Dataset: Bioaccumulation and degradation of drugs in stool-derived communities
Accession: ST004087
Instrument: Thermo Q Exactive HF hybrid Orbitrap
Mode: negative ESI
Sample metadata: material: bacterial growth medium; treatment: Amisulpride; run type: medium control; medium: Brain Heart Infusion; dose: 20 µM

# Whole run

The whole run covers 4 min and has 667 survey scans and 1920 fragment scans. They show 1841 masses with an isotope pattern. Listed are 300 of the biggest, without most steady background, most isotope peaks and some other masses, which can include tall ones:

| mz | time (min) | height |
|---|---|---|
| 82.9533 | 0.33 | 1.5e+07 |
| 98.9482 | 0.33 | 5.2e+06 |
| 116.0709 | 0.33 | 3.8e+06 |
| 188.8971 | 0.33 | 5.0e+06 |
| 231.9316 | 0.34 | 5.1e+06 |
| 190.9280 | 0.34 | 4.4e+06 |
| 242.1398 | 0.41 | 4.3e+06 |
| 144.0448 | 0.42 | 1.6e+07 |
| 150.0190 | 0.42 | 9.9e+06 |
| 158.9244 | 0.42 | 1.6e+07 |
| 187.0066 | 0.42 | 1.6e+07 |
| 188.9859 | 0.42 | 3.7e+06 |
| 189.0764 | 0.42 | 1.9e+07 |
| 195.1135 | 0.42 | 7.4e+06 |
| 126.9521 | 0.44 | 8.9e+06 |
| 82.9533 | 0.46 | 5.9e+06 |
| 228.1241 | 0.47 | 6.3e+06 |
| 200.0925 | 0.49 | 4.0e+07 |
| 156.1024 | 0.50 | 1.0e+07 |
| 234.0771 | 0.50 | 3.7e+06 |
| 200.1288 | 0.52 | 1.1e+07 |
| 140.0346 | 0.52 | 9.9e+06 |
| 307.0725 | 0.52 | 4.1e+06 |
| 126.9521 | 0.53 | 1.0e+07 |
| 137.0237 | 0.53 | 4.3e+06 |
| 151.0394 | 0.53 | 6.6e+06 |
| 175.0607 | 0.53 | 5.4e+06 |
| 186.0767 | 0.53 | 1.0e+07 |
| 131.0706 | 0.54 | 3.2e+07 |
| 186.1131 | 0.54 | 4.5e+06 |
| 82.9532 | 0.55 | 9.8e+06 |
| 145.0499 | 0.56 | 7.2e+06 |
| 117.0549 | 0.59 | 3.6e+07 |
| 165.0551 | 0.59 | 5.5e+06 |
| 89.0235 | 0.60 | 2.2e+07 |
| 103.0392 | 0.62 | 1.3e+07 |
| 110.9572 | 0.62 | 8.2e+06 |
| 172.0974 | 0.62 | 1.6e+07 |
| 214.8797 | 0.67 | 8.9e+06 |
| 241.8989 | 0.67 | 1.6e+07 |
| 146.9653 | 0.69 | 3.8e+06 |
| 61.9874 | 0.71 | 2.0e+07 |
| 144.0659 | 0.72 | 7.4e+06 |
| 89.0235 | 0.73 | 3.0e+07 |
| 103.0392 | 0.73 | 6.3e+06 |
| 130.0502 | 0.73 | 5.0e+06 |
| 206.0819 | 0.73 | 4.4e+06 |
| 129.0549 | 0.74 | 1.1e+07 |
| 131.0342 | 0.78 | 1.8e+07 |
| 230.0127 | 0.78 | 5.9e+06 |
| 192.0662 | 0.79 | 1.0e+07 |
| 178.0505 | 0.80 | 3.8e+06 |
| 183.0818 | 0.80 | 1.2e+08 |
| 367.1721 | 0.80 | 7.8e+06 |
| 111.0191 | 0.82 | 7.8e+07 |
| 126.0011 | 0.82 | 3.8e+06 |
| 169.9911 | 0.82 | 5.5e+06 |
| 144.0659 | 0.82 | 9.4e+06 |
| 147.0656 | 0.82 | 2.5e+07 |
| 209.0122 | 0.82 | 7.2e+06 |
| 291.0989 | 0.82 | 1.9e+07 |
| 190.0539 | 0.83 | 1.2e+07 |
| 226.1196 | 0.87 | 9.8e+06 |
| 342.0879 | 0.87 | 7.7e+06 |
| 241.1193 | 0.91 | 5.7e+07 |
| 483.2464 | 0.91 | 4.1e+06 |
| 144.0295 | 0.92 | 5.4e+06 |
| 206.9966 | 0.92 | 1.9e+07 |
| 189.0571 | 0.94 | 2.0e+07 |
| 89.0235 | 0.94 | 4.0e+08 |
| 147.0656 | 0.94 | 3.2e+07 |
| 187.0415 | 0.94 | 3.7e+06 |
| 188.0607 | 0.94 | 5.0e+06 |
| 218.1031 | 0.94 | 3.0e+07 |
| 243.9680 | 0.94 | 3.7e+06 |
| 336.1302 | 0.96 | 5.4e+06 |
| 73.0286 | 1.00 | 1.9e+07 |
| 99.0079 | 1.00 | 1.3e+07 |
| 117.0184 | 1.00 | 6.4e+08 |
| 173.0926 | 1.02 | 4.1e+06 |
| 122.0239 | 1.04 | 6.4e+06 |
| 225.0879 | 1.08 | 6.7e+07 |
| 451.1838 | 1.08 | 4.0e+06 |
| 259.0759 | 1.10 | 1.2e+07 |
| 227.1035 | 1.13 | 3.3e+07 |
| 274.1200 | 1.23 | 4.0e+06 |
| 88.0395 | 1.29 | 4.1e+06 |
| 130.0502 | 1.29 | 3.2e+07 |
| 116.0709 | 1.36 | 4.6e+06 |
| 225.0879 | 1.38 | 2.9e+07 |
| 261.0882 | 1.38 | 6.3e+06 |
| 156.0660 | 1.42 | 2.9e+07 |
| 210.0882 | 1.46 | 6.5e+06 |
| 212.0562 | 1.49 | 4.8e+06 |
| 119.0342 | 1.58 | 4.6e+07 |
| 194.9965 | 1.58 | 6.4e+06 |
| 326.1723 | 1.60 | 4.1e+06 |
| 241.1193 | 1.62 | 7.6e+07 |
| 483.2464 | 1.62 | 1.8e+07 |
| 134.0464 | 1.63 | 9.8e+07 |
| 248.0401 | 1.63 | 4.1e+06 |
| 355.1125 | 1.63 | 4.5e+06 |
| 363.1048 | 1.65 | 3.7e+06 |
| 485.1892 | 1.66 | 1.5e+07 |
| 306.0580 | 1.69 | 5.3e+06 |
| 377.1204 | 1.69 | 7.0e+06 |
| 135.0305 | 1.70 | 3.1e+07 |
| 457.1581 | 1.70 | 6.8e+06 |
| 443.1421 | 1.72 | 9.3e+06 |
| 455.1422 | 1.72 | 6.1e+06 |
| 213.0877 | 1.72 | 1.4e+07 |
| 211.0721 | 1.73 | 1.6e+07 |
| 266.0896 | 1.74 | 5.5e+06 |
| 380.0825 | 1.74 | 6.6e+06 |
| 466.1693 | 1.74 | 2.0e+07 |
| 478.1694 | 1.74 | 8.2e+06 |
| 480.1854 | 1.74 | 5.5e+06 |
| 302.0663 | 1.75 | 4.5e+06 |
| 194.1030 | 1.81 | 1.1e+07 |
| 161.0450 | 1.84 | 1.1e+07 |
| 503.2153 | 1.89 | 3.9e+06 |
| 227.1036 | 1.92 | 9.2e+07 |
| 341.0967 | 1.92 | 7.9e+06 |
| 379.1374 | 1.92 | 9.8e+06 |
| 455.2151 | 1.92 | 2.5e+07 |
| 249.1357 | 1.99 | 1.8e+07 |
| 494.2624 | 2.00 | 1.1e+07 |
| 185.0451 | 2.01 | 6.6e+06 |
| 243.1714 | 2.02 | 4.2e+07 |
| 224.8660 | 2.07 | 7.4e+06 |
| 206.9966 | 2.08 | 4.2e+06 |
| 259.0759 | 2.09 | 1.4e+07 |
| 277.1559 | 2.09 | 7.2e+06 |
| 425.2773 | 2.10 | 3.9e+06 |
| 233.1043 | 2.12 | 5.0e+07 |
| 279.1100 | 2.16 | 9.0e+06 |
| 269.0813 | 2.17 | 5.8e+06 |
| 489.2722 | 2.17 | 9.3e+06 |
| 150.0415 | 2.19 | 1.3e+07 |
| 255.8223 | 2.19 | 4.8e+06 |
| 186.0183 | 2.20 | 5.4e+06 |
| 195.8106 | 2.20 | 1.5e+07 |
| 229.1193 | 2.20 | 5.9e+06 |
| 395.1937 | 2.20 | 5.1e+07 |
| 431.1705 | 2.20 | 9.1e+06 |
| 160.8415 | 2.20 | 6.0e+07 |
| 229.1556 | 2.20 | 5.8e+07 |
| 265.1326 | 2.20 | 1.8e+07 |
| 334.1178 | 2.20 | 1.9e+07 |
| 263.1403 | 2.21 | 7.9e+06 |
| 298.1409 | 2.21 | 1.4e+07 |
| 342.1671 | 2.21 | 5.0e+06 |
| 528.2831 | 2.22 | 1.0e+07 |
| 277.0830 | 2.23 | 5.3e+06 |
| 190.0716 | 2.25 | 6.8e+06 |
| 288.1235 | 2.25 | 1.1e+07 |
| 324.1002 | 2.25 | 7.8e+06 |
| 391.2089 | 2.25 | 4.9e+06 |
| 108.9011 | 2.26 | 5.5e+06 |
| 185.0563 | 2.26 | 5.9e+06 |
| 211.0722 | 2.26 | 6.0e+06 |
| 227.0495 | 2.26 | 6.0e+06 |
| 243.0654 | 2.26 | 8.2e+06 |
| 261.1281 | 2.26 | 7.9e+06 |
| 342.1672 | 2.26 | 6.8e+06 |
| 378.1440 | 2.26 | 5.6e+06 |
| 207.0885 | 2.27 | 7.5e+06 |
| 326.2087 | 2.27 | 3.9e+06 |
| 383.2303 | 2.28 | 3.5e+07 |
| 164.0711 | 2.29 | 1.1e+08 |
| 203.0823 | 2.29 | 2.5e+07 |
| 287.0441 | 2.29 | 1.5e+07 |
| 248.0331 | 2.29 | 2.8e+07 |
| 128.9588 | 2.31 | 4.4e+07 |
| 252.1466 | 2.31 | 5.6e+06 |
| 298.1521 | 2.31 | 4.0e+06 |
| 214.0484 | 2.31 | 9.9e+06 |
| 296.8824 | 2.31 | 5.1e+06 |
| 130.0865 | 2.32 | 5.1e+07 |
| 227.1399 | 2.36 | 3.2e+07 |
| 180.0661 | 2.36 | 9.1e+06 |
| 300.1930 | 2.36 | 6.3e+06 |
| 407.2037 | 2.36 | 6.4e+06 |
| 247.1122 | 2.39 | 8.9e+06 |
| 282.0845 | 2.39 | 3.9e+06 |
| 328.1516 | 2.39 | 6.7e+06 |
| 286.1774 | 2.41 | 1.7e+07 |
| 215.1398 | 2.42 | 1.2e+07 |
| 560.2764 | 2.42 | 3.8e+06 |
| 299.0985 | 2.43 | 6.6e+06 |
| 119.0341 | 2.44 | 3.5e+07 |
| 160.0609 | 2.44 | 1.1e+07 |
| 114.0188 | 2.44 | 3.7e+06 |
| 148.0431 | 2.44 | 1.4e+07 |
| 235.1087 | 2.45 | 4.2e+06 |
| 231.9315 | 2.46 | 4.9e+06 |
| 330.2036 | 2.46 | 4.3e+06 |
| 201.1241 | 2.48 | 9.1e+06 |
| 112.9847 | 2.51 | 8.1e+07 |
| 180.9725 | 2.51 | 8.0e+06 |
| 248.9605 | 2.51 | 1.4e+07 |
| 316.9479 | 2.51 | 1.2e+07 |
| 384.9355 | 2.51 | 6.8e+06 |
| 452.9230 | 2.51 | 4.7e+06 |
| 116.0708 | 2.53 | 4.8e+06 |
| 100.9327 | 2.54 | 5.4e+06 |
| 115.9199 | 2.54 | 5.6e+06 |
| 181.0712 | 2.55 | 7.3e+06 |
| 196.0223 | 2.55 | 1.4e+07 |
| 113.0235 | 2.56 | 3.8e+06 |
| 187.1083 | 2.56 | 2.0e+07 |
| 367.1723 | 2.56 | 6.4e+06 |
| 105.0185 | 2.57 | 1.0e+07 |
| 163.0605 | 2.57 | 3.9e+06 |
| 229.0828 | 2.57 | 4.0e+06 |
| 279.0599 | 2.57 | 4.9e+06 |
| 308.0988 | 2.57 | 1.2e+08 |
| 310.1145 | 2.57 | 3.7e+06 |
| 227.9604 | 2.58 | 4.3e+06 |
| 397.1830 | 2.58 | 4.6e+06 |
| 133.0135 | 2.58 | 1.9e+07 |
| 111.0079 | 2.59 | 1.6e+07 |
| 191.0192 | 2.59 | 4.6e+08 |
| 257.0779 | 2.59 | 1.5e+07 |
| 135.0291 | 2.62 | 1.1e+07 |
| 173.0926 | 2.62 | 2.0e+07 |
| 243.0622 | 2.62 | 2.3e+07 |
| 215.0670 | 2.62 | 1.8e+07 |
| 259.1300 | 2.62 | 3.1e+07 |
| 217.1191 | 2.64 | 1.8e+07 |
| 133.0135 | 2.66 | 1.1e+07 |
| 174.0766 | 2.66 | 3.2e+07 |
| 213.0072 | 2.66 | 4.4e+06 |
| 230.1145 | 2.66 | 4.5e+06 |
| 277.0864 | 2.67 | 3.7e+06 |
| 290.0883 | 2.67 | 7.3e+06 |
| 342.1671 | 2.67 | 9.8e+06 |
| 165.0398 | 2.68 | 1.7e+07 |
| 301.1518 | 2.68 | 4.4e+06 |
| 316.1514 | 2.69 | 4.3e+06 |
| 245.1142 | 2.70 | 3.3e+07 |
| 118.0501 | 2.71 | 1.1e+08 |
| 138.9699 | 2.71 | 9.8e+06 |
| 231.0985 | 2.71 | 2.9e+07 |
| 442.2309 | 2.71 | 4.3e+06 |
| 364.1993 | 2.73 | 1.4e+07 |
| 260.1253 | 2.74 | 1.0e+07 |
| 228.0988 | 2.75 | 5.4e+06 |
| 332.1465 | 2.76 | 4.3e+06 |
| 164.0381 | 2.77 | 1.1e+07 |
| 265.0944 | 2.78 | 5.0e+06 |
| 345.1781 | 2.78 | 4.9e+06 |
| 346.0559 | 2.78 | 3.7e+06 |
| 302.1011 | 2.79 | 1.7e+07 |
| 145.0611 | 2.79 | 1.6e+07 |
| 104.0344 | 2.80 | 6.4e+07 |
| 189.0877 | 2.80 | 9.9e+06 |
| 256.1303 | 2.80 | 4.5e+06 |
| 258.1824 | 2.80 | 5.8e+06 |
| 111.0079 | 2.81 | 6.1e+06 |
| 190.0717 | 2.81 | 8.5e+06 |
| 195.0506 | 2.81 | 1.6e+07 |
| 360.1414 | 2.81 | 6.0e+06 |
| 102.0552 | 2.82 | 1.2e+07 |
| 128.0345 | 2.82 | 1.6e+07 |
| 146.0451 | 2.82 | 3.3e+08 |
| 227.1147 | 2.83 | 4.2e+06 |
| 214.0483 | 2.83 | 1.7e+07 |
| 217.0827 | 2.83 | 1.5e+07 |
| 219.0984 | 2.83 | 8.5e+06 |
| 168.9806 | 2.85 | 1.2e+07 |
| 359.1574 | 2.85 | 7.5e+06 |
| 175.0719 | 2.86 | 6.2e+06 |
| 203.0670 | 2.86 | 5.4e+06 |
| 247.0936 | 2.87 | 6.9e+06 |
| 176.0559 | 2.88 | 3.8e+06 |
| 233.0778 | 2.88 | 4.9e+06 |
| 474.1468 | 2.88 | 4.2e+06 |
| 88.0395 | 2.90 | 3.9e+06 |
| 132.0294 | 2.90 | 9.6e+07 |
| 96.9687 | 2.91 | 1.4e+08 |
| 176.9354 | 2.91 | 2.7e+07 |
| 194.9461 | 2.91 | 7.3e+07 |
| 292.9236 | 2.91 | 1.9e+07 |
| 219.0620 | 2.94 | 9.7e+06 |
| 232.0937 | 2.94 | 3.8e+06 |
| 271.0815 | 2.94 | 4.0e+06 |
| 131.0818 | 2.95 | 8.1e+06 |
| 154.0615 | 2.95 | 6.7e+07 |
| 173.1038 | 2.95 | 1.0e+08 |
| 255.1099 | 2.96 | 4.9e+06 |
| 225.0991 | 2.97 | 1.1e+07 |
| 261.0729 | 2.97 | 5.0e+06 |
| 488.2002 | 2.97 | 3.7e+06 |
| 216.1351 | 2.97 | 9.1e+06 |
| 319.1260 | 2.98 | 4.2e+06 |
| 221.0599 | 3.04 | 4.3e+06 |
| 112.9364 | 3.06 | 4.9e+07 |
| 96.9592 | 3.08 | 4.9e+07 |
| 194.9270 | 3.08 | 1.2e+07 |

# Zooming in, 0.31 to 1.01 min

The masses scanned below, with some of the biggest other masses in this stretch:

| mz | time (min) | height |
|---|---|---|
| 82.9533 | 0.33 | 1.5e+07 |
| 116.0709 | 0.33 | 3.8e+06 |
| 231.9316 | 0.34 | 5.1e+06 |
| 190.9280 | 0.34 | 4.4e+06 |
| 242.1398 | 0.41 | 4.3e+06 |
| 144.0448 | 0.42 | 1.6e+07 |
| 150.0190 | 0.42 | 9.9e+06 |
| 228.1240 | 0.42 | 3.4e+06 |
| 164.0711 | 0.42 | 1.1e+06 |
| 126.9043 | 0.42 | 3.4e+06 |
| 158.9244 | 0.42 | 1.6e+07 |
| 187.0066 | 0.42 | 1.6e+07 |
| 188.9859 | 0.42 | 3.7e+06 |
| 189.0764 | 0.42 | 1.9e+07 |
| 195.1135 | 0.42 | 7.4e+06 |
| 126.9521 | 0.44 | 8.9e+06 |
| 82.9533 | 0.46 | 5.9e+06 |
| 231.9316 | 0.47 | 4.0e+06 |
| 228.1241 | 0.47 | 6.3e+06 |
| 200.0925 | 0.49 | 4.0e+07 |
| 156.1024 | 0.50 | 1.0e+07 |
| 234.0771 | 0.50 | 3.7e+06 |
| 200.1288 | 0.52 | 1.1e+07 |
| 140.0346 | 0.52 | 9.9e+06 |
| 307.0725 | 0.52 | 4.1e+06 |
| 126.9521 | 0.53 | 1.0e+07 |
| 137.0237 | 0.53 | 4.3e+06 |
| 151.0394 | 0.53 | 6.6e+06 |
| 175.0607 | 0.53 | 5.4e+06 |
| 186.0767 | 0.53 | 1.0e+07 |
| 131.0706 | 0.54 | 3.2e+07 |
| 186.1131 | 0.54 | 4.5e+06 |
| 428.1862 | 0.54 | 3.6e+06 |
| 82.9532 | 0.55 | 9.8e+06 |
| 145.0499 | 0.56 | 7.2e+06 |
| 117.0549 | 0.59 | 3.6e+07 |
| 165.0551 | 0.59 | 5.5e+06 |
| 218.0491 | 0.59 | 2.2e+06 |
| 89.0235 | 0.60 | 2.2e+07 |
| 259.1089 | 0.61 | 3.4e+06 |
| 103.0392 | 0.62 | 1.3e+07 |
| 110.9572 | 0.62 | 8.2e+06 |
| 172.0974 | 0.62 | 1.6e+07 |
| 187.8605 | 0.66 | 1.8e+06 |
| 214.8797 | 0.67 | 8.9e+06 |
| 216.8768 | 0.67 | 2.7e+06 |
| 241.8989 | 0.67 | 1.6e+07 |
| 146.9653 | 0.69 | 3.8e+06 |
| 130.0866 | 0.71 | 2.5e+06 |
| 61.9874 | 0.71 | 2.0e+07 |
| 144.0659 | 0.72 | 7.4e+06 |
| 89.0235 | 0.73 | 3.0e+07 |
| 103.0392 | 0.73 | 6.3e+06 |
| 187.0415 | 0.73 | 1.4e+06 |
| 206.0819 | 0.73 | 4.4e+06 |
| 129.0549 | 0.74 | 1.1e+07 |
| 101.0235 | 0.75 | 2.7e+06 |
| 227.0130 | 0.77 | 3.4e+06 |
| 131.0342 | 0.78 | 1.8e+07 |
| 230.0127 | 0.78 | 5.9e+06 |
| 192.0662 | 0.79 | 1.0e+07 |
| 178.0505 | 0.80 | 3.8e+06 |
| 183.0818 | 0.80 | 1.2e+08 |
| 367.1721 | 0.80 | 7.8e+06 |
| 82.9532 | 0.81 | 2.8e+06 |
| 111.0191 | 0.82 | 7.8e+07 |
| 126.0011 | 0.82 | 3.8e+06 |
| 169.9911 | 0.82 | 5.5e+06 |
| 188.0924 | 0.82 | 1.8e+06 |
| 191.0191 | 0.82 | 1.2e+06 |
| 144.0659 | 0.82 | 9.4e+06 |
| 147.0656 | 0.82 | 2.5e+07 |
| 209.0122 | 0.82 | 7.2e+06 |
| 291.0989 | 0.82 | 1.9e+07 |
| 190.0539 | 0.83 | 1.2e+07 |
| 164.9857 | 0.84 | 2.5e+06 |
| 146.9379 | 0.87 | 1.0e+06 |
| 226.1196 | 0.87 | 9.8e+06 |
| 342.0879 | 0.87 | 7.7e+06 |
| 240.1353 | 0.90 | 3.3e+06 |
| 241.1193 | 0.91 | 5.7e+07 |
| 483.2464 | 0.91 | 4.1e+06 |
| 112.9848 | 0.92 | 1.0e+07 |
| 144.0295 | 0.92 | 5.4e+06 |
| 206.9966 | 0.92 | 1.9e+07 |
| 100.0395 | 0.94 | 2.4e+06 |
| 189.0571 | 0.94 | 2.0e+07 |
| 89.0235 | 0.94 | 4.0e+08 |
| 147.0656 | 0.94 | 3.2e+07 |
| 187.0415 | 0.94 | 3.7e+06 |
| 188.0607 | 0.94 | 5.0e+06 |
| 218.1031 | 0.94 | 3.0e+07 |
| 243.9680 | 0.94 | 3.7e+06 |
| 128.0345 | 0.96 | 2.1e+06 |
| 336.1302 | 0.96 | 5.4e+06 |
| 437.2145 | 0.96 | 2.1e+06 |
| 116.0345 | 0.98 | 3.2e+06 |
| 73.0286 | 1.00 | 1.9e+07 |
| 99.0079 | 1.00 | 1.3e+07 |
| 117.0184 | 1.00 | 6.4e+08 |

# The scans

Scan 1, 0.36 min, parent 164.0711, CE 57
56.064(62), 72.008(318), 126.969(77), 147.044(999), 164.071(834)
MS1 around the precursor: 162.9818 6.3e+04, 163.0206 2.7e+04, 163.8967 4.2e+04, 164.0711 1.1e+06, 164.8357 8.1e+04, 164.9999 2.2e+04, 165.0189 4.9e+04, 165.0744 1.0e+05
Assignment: Ion C9H10NO2-, likely [M-H]- of C9H11NO2; structure open.
Fragment ions:
164.071 = C9H10NO2- (precursor)
147.044 = C9H7O2- (NH3 lost)
72.008 = C2H2NO2- (C7H8 lost)
Ranked candidates for C9H11NO2 [M-H]-:
Phenylalanine, NC(Cc1ccccc1)C(=O)O: 38%
none of these: 62%

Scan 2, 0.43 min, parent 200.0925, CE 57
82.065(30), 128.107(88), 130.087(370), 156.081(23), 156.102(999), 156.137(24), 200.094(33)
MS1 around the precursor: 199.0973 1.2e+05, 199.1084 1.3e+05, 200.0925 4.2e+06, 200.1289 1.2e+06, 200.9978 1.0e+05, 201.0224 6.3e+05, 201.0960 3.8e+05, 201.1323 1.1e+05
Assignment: Ion C9H14NO4-, likely [M-H]- of C9H15NO4; structure open.
Fragment ions:
156.102 = C8H14NO2- (CO2 lost)
130.087 = C6H12NO2- (C3H2O2 lost)
128.107 = C7H14NO- (C2O3 lost)
Ranked candidates for C9H15NO4 [M-H]-:
4-methyl-2-(2-oxopropanoylamino)pentanoic acid, CC(=O)C(=O)NC(CC(C)C)C(=O)O: 10%
none of these: 90%

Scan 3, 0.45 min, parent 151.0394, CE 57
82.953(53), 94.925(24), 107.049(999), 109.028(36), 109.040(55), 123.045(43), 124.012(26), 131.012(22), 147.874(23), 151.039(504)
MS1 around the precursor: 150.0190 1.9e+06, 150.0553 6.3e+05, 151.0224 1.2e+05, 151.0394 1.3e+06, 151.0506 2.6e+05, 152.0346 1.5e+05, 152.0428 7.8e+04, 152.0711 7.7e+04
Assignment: Ion C8H7O3-, likely [M-H]- of C8H8O3; structure open.
Fragment ions:
151.039 = C8H7O3- (precursor)
123.045 = C7H7O2- (CO lost)
107.049 = C7H7O- (CO2 lost)
Ranked candidates for C8H8O3 [M-H]-:
4-hydroxyphenylacetic acid, O=C(O)Cc1ccc(O)cc1: 19%
Mandelic acid, O=C(O)C(O)c1ccccc1: 3%
none of these: 78%

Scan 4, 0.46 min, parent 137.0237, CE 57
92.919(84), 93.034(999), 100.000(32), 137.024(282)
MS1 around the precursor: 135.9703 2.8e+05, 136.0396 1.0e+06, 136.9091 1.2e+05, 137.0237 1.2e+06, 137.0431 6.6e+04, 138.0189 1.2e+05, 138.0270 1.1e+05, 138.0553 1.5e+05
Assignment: Ion C7H5O3-, likely [M-H]- of C7H6O3; structure open.
Fragment ions:
137.024 = C7H5O3- (precursor)
93.034 = C6H5O- (CO2 lost)
Ranked candidates for C7H6O3 [M-H]-:
Salicylic acid, O=C(O)c1ccccc1O: 36%
4-Hydroxybenzoic acid, O=C(O)c1ccc(O)cc1: 4%
none of these: 60%

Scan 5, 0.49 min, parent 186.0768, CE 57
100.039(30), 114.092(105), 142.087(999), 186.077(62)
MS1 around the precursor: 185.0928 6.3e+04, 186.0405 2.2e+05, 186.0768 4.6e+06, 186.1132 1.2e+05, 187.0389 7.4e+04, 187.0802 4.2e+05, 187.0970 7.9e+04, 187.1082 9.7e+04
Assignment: Ion C8H12NO4-, likely [M-H]- of C8H13NO4; structure open.
Fragment ions:
186.077 = C8H12NO4- (precursor)
142.087 = C7H12NO2- (CO2 lost)
114.092 = C6H12NO- (C2O3 lost)

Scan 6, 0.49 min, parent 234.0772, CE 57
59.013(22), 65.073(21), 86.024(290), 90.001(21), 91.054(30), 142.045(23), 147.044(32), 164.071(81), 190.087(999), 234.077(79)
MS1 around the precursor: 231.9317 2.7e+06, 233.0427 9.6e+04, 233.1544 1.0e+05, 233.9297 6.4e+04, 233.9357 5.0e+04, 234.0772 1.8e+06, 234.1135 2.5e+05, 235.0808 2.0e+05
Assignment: Ion C12H12NO4-, likely [M-H]- of C12H13NO4; structure open. Likely class: Carboxylic acids and derivatives.
Fragment ions:
234.077 = C12H12NO4- (precursor)
190.087 = C11H12NO2- (CO2 lost)
164.071 = C9H10NO2- (C3H2O2 lost)
86.024 = C3H4NO2-
Ranked candidates for C12H13NO4 [M-H]-:
2-(2-oxopropanoylamino)-3-phenylpropanoic acid, CC(=O)C(=O)NC(Cc1ccccc1)C(=O)O: 29%
2-[[(2S)-oxirane-2-carbonyl]amino]-3-phenylpropanoic acid, O=C(O)C(Cc1ccccc1)NC(=O)C1CO1: 5%
2-(2-carboxyethylideneamino)-3-phenylpropanoic acid, O=C(O)CC=NC(Cc1ccccc1)C(=O)O: 4%
none of these: 62%

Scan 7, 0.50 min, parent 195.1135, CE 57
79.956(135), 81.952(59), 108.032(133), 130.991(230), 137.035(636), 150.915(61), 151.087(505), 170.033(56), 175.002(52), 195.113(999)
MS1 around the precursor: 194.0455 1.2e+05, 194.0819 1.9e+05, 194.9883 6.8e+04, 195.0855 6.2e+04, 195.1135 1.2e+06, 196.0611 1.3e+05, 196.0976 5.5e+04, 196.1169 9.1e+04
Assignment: Ion C10H15N2O2-, likely [M-H]- of C10H16N2O2; structure open.
Fragment ions:
195.113 = C10H15N2O2- (precursor)
151.087 = C8H11N2O- (C2H4O lost)
137.035 = C6H5N2O2- (C4H10 lost)
Ranked candidates for C10H16N2O2 [M-H]-:
CC(C)Cc1ncc(C(C)O)[nH]c1=O (in silico): 13%
CCC(C)c1ncc(C(C)O)[nH]c1=O (in silico): 5%
CC(C)Cc1cnc(C(C)O)c(=O)[nH]1 (in silico): 4%
none of these: 78%

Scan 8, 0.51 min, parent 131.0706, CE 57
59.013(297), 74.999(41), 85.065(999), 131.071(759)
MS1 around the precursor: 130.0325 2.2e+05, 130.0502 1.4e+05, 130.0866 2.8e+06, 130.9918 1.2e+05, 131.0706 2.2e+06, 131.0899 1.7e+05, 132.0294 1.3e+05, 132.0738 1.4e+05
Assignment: The ion is C6H11O3-.
Fragment ions:
131.071 = C6H11O3- (precursor)
85.065 = C5H9O- (CH2O2 lost)
59.013 = C2H3O2- (C4H8O lost)

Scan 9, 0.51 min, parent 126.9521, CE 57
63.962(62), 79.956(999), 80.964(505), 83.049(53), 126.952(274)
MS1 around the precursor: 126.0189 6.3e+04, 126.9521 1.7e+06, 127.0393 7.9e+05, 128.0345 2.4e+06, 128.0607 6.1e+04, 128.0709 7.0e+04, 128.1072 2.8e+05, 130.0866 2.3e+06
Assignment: Ion CH3O3S2-, likely [M-H]- of CH4O3S2; structure open.
Fragment ions:
126.952 = CH3O3S2- (precursor)
80.964 = HO3S- (CH2S lost)
Ranked candidates for CH4O3S2 [M-H]-:
sulfanylmethanesulfonic acid, O=S(=O)(O)CS: 38%
sulfosulfanylmethane, CSS(=O)(=O)O: 37%
none of these: 25%

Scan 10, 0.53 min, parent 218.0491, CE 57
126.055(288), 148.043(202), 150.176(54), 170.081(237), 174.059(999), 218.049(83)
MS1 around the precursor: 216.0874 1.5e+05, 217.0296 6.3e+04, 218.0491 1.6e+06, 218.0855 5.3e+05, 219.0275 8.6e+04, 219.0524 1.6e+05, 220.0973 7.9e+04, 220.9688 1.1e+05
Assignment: Ion C8H12NO4S-, likely [M-H]- of C8H13NO4S; structure open.
Fragment ions:
218.049 = C8H12NO4S- (precursor)
174.059 = C7H12NO2S- (CO2 lost)
170.081 = C8H12NO3- (OS lost)
148.043 = C5H10NO2S- (C3H2O2 lost)
126.055 = C6H8NO2- (C2H4O2S lost)
Ranked candidates for C8H13NO4S [M-H]-:
CSCCC(NC(=O)C(C)=O)C(=O)O (in silico): 21%
none of these: 79%

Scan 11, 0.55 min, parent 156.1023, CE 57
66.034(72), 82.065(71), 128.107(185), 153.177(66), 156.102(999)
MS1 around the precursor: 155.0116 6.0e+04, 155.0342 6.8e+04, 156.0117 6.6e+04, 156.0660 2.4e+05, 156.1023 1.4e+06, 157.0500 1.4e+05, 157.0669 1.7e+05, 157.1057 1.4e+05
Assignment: Comes out with scan 2, whose fragments include this mass, so it may be a piece formed before the scan. Going by this scan only: The ion is C8H14NO2-.
Fragment ions:
156.102 = C8H14NO2- (precursor)
128.107 = C7H14NO- (CO lost)
82.065 = C5H8N- (C3H6O2 lost)
66.034 = C4H4N- (C4H10O2 lost)

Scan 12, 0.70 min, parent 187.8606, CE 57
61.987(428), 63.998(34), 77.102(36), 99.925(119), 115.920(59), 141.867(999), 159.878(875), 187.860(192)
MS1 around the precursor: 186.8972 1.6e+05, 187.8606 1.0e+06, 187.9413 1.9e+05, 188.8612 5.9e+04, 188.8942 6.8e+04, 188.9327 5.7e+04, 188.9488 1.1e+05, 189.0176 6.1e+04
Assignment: Likely inorganic or metal-containing ion.

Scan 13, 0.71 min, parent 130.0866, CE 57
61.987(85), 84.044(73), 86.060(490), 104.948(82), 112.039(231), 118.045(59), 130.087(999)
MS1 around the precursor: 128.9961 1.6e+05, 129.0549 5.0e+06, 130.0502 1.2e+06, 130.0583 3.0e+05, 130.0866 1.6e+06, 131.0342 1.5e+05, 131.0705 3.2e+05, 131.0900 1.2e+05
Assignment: Tentative composition C6H12NO2-. The spectrum may be mixed.
Fragment ions:
130.087 = C6H12NO2- (precursor)
86.060 = C4H8NO- (C2H4O lost)
84.044 = C4H6NO- (C2H6O lost)

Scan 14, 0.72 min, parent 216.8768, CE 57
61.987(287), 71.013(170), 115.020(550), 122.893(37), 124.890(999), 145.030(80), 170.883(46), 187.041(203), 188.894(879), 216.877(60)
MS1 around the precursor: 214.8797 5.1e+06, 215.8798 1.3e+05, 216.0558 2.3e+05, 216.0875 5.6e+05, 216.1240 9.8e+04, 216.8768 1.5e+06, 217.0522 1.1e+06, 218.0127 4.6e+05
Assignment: Likely inorganic or metal-containing ion.

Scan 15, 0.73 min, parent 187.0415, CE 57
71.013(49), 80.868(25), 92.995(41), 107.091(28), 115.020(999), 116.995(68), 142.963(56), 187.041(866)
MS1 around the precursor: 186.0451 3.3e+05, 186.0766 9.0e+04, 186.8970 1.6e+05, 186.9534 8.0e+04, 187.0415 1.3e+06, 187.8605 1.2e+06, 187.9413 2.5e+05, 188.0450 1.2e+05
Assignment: Formula candidates: C8H11O3S-, score 0.16. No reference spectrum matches.

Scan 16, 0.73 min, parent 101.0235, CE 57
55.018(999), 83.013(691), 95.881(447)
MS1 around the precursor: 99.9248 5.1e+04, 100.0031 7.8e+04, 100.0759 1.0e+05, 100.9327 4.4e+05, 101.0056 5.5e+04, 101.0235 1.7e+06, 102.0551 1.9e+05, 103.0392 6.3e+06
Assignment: Tentative composition C4H5O3-.
Fragment ions:
83.013 = C4H3O2- (H2O lost)
55.018 = C3H3O- (CH2O2 lost)

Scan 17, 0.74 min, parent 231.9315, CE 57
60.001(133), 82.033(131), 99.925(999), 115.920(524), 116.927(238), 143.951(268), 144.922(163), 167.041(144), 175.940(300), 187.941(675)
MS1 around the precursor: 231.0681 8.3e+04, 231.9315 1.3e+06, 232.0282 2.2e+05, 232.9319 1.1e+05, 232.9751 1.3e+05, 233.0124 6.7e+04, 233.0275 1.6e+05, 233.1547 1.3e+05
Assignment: Likely inorganic or metal-containing ion.

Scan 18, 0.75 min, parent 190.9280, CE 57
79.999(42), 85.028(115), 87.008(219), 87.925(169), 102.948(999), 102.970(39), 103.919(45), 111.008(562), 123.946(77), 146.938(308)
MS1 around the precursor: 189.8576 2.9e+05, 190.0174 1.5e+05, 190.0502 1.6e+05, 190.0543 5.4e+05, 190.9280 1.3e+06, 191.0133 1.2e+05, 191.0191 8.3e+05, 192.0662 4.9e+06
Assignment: Likely inorganic or metal-containing ion.

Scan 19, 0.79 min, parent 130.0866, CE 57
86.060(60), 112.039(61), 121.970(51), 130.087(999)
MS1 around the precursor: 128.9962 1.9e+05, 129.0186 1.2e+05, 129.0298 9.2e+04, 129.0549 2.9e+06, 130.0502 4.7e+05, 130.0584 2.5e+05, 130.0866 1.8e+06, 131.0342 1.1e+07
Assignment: The ion is C6H12NO2-. This scan alone may not settle the call.

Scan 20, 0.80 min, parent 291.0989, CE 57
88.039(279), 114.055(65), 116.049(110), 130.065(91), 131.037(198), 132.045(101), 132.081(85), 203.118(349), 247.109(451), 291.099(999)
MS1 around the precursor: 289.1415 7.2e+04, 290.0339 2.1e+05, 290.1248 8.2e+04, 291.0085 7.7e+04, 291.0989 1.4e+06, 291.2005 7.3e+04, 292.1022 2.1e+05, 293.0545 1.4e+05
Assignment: Tentative composition C14H15N2O5-.
Fragment ions:
291.099 = C14H15N2O5- (precursor)
247.109 = C13H15N2O3- (CO2 lost)
203.118 = C12H15N2O- (C2O4 lost)
132.081 = C9H10N-
132.045 = C8H6NO-
130.065 = C9H8N-
116.049 = C8H6N-
114.055 = C5H8NO2-
88.039 = C3H6NO2-

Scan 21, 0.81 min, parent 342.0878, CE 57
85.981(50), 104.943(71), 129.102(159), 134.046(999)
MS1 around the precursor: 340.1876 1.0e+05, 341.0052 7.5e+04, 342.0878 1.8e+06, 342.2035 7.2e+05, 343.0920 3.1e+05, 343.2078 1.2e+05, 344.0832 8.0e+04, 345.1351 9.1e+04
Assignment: Tentative composition C12H16N5O5S-.
Fragment ions:
129.102 = C6H13N2O-

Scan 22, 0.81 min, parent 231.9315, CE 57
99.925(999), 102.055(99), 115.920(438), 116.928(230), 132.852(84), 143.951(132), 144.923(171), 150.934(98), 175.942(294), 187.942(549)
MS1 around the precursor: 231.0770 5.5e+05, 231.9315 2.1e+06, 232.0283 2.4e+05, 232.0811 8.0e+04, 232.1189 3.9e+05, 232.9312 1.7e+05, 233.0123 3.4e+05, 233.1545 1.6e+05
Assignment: Likely inorganic or metal-containing ion.

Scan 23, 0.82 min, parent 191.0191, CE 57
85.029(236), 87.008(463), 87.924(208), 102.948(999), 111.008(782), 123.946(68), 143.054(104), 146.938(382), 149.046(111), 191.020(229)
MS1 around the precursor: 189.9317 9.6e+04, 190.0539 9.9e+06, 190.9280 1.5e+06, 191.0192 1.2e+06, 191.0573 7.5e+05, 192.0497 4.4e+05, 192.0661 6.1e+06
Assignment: The ion is C6H7O7-. This scan alone may not settle the call. The spectrum may be mixed.

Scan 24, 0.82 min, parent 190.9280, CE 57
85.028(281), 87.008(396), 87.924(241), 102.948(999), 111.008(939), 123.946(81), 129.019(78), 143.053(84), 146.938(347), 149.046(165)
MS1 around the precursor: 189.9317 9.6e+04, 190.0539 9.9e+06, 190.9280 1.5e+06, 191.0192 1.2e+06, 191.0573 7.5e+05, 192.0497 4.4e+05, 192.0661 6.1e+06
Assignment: Likely inorganic or metal-containing ion. The spectrum may be mixed.

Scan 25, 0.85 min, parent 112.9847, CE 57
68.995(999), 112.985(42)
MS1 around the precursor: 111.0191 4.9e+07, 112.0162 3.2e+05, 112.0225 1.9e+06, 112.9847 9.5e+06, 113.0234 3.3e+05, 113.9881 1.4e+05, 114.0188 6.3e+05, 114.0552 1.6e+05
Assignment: [M-H]- of C2HF3O2, probably Trifluoroacetic acid, O=C(O)C(F)(F)F. Likely class: Carboxylic acids and derivatives. This scan alone may not settle the call.
Fragment ions:
112.985 = C2F3O2- (precursor)
68.995 = CF3- (CO2 lost)
Ranked candidates for C2HF3O2 [M-H]-:
Trifluoroacetic acid, O=C(O)C(F)(F)F: 77%
none of these: 23%

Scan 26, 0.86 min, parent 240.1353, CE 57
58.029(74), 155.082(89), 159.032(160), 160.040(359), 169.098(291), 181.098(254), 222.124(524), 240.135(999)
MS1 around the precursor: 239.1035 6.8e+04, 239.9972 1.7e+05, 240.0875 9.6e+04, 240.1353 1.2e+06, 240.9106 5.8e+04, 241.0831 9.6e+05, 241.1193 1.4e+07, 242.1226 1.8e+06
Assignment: [M-H]- of C11H19N3O3; a weak lead is CC(C)CC1NC(=O)C(CCC(N)=O)NC1=O or something close to it.
Fragment ions:
240.135 = C11H18N3O3- (precursor)
222.124 = C11H16N3O2- (H2O lost)
181.098 = C9H13N2O2- (C2H5NO lost)
169.098 = C8H13N2O2- (C3H5NO lost)
155.082 = C7H11N2O2- (C4H7NO lost)
58.029 = C2H4NO-

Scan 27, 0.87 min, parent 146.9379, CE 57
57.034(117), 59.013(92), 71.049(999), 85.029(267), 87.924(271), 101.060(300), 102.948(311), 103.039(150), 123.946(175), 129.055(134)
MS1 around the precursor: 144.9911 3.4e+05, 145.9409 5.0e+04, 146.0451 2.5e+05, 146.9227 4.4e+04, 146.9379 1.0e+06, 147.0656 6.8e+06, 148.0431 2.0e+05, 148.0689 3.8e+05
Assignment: Precursor loses CO2 to 102.948. No formula scored well. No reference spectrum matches. The spectrum may be mixed.

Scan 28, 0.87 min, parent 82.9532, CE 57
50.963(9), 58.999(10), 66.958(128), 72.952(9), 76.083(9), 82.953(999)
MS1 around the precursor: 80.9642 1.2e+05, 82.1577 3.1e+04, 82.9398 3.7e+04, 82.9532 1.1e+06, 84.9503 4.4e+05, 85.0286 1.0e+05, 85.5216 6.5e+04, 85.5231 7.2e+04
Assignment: Likely inorganic or metal-containing ion.

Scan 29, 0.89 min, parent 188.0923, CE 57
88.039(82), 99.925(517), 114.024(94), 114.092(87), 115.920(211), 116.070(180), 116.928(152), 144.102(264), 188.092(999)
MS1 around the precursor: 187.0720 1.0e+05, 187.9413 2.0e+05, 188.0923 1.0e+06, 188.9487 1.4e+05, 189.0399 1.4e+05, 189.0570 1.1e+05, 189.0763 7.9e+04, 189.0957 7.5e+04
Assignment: Ion C8H14NO4-, likely [M-H]- of C8H15NO4; structure open.

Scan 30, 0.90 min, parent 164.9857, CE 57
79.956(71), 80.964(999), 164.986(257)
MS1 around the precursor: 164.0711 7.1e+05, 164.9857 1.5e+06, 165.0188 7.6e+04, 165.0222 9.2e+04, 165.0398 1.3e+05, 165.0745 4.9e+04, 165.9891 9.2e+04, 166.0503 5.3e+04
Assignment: Ion C4H5O5S-, likely [M-H]- of C4H6O5S; structure open.
Fragment ions:
164.986 = C4H5O5S- (precursor)
80.964 = HO3S- (C4H4O2 lost)
Ranked candidates for C4H6O5S [M-H]-:
5-oxooxolane-2-sulfonic acid, O=C1CCC(S(=O)(=O)O)O1: 26%
2-sulfobut-2-enoic acid, CC=C(C(=O)O)S(=O)(=O)O: 7%
3-methoxy-3-oxoprop-1-ene-2-sulfonic acid, C=C(C(=O)OC)S(=O)(=O)O: 6%
none of these: 61%

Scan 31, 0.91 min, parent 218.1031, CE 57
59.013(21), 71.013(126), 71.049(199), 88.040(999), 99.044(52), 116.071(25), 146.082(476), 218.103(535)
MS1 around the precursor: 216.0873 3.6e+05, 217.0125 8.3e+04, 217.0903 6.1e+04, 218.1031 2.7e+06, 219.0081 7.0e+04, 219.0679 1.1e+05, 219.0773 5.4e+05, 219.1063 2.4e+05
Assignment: [M-H]-, C9H17NO5, C(O)(C(=O)NCCC(=O)O)C(C)(C)CO, pantothenic acid [level 2]. (Organic oxygen compounds > Organooxygen compounds).
Fragment ions:
218.103 = C9H16NO5- (precursor)
146.082 = C6H12NO3- (C3H4O2 lost)
116.071 = C5H10NO2-
99.044 = C5H7O2-
88.040 = C3H6NO2-
71.049 = C4H7O-
71.013 = C3H3O2-
59.013 = C2H3O2- acetate or sugar cross-ring ion

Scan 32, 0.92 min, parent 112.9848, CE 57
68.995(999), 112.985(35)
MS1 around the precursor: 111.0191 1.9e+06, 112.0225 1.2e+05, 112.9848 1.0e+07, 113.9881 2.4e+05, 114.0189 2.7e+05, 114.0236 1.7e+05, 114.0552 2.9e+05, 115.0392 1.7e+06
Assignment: [M-H]- of C2HF3O2, probably Trifluoroacetic acid, O=C(O)C(F)(F)F. Likely class: Carboxylic acids and derivatives. This scan alone may not settle the call.
Fragment ions:
112.985 = C2F3O2- (precursor)
68.995 = CF3- (CO2 lost)
Ranked candidates for C2HF3O2 [M-H]-:
Trifluoroacetic acid, O=C(O)C(F)(F)F: 77%
none of these: 23%

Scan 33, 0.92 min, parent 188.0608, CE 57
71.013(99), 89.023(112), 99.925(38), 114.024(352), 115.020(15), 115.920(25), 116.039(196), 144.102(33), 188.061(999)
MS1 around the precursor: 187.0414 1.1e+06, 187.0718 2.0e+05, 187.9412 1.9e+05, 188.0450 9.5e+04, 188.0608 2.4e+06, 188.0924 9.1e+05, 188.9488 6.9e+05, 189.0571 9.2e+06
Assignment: No formula scored well. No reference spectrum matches.

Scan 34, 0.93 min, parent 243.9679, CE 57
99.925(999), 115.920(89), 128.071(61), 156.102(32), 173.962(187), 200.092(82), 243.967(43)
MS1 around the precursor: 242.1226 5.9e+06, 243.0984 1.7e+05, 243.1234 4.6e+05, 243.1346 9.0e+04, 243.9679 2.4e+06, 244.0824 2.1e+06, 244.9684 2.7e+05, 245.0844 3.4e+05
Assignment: Likely inorganic or metal-containing ion.

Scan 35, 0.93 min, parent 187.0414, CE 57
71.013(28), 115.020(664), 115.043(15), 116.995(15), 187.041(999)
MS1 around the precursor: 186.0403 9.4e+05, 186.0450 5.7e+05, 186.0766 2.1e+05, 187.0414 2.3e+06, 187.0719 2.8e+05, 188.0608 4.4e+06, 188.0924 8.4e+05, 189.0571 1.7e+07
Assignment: Formula candidates: C8H11O3S-, score 0.38. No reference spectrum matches.

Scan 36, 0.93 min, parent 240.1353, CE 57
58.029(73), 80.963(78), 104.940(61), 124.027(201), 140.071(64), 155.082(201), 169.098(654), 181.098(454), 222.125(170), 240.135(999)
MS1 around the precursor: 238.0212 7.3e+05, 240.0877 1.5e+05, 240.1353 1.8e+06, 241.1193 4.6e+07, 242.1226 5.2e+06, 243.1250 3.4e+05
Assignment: [M-H]- of C11H19N3O3; a weak lead is CC(C)CC1NC(=O)C(CCC(N)=O)NC1=O or something close to it. Likely class: Carboxylic acids and derivatives.
Fragment ions:
240.135 = C11H18N3O3- (precursor)
222.125 = C11H16N3O2- (H2O lost)
181.098 = C9H13N2O2- (C2H5NO lost)
169.098 = C8H13N2O2- (C3H5NO lost)
155.082 = C7H11N2O2- (C4H7NO lost)
140.071 = C7H10NO2-
58.029 = C2H4NO-

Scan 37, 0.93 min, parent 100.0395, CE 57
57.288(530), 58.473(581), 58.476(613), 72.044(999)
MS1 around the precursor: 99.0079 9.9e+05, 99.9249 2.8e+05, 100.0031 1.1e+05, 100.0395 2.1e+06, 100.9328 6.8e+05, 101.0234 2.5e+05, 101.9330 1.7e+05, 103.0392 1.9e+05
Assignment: The ion is C4H6NO2-. Possibly formed in the source.

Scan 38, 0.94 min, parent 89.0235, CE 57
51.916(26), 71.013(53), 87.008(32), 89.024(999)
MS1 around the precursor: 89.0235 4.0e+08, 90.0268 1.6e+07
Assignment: The ion is C3H5O3-. This scan alone may not settle the call.

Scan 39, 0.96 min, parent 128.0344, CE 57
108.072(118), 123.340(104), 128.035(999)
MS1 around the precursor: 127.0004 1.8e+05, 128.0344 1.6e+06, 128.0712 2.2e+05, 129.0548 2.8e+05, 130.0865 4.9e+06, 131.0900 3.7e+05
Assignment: The ion is C5H6NO3-. This scan alone may not settle the call.

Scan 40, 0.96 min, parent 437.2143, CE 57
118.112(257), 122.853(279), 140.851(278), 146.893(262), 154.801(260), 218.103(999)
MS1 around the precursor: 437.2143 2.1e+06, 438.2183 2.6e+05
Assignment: Comes out with scan 31, and the two masses fit one molecule, C9H17NO5, as [M-H]- there and [2M-H]- here. That would make the ion C18H33N2O10-.

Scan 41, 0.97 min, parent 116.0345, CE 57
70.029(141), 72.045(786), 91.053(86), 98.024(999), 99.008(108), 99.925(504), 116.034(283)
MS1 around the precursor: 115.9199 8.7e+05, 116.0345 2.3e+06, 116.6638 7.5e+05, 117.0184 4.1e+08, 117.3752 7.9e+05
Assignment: Precursor loses NH3 to 99.008, H2O to 98.024, CO2 to 72.045, CH2O2 to 70.029. No formula scored well. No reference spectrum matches.

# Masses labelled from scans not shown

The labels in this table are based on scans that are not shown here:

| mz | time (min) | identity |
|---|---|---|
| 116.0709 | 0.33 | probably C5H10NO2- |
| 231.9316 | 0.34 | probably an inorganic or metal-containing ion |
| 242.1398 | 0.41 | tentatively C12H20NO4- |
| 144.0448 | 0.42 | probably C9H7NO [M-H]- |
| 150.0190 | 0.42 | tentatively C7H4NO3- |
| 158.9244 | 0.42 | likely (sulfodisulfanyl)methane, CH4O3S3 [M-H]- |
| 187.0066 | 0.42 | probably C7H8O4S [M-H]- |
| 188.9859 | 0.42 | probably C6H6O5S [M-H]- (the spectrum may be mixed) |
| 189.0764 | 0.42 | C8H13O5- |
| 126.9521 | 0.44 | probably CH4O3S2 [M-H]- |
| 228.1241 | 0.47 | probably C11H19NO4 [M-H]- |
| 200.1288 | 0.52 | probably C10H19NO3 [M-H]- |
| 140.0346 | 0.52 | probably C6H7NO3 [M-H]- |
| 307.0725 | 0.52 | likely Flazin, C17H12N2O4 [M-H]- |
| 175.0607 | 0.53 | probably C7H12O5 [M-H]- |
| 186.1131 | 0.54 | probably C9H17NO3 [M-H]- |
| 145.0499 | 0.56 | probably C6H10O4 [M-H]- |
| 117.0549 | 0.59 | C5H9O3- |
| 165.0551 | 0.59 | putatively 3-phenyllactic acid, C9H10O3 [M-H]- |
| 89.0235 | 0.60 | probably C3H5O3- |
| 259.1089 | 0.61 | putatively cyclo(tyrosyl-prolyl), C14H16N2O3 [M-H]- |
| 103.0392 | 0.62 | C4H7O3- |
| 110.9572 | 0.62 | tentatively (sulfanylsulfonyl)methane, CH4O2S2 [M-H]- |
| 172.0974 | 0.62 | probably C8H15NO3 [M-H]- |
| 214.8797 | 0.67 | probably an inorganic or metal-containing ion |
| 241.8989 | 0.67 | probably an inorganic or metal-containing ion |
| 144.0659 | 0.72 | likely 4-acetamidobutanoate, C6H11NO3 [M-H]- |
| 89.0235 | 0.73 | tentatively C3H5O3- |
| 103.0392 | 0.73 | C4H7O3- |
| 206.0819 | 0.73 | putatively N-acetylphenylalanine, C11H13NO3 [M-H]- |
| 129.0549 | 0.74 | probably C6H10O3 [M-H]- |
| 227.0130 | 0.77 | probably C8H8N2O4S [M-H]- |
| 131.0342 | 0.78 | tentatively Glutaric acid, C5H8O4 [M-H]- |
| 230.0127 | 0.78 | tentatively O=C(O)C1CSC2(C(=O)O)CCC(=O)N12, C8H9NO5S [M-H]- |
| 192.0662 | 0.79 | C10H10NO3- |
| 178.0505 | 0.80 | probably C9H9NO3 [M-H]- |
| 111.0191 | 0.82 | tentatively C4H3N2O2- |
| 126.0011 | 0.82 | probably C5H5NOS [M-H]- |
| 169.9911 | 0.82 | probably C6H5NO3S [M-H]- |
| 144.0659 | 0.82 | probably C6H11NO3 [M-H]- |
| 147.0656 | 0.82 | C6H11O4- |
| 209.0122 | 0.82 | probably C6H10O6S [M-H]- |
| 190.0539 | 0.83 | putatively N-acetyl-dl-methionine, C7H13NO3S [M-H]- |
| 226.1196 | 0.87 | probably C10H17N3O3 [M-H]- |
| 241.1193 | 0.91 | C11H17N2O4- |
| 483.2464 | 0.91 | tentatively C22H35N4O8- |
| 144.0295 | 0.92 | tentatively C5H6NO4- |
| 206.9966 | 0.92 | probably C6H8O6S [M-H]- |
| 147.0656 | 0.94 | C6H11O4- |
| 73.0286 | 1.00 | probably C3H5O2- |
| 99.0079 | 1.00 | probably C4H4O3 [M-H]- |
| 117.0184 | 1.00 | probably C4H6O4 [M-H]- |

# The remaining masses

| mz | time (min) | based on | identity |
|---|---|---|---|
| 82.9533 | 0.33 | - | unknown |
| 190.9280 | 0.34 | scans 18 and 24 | probably an inorganic or metal-containing ion |
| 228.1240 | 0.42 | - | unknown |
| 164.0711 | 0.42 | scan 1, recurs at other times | probably C9H11NO2 [M-H]- (perhaps background, or a peak's tail) |
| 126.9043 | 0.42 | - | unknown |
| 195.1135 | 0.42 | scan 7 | probably C10H16N2O2 [M-H]- |
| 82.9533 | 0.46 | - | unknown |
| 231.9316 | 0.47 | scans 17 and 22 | probably an inorganic or metal-containing ion |
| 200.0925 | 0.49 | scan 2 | probably C9H15NO4 [M-H]- |
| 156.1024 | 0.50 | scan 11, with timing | C8H14NO2-, probably an in-source fragment of the molecule that gives 200.0925 (C9H15NO4) |
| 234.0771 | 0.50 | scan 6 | probably C12H13NO4 [M-H]- |
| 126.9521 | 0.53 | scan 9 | probably CH4O3S2 [M-H]- |
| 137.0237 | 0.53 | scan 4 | probably C7H6O3 [M-H]- |
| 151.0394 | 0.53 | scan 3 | probably C8H8O3 [M-H]- |
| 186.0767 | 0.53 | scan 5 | probably C8H13NO4 [M-H]- |
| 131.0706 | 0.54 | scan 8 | C6H11O3- |
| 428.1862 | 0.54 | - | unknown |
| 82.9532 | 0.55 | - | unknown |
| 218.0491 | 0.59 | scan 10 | probably C8H13NO4S [M-H]- |
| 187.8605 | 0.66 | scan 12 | probably an inorganic or metal-containing ion |
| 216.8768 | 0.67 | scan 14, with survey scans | probably an isotope peak of 214.8797 |
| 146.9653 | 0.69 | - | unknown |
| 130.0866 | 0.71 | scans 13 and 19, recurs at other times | tentatively C6H12NO2- (the spectrum may be mixed) (perhaps background, or a peak's tail) |
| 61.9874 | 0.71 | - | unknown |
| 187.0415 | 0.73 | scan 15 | unknown |
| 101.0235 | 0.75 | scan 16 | tentatively C4H5O3- |
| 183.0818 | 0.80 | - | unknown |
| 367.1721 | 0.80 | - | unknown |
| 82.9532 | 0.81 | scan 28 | probably an inorganic or metal-containing ion |
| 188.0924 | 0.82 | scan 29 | probably C8H15NO4 [M-H]- |
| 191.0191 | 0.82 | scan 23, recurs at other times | probably C6H7O7- (the spectrum may be mixed) (perhaps background, or a peak's tail) |
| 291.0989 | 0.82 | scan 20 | tentatively C14H15N2O5- |
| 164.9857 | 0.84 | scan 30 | probably C4H6O5S [M-H]- |
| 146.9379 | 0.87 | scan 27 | unknown |
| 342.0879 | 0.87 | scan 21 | tentatively C12H16N5O5S- |
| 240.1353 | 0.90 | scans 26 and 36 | tentatively CC(C)CC1NC(=O)C(CCC(N)=O)NC1=O or an isomer, C11H19N3O3 [M-H]- |
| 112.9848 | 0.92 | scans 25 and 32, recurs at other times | likely Trifluoroacetic acid, C2HF3O2 [M-H]-, usually a lab contaminant (perhaps background, or a peak's tail) |
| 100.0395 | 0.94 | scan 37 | probably C4H6NO2- |
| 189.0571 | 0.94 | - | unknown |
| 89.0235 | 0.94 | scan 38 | probably C3H5O3- |
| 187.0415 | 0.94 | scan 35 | unknown |
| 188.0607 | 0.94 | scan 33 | unknown |
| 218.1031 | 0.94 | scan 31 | putatively pantothenic acid, C9H17NO5 [M-H]- |
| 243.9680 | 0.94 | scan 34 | probably an inorganic or metal-containing ion |
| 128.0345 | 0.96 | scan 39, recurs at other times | probably C5H6NO3- (perhaps background, or a peak's tail) |
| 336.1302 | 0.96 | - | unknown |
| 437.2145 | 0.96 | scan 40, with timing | probably [2M-H]- of the molecule that gives 218.1031 (putatively pantothenic acid) |
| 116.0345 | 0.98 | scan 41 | unknown |

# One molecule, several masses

- At 0.49 min, 2 masses probably come from one molecule, C9H15NO4: 200.0925 [M-H]- and 156.1024 fragment.
- At 0.94 min, 2 masses probably come from one molecule, putatively pantothenic acid (C9H17NO5): 218.1031 [M-H]- and 437.2145 [2M-H]-.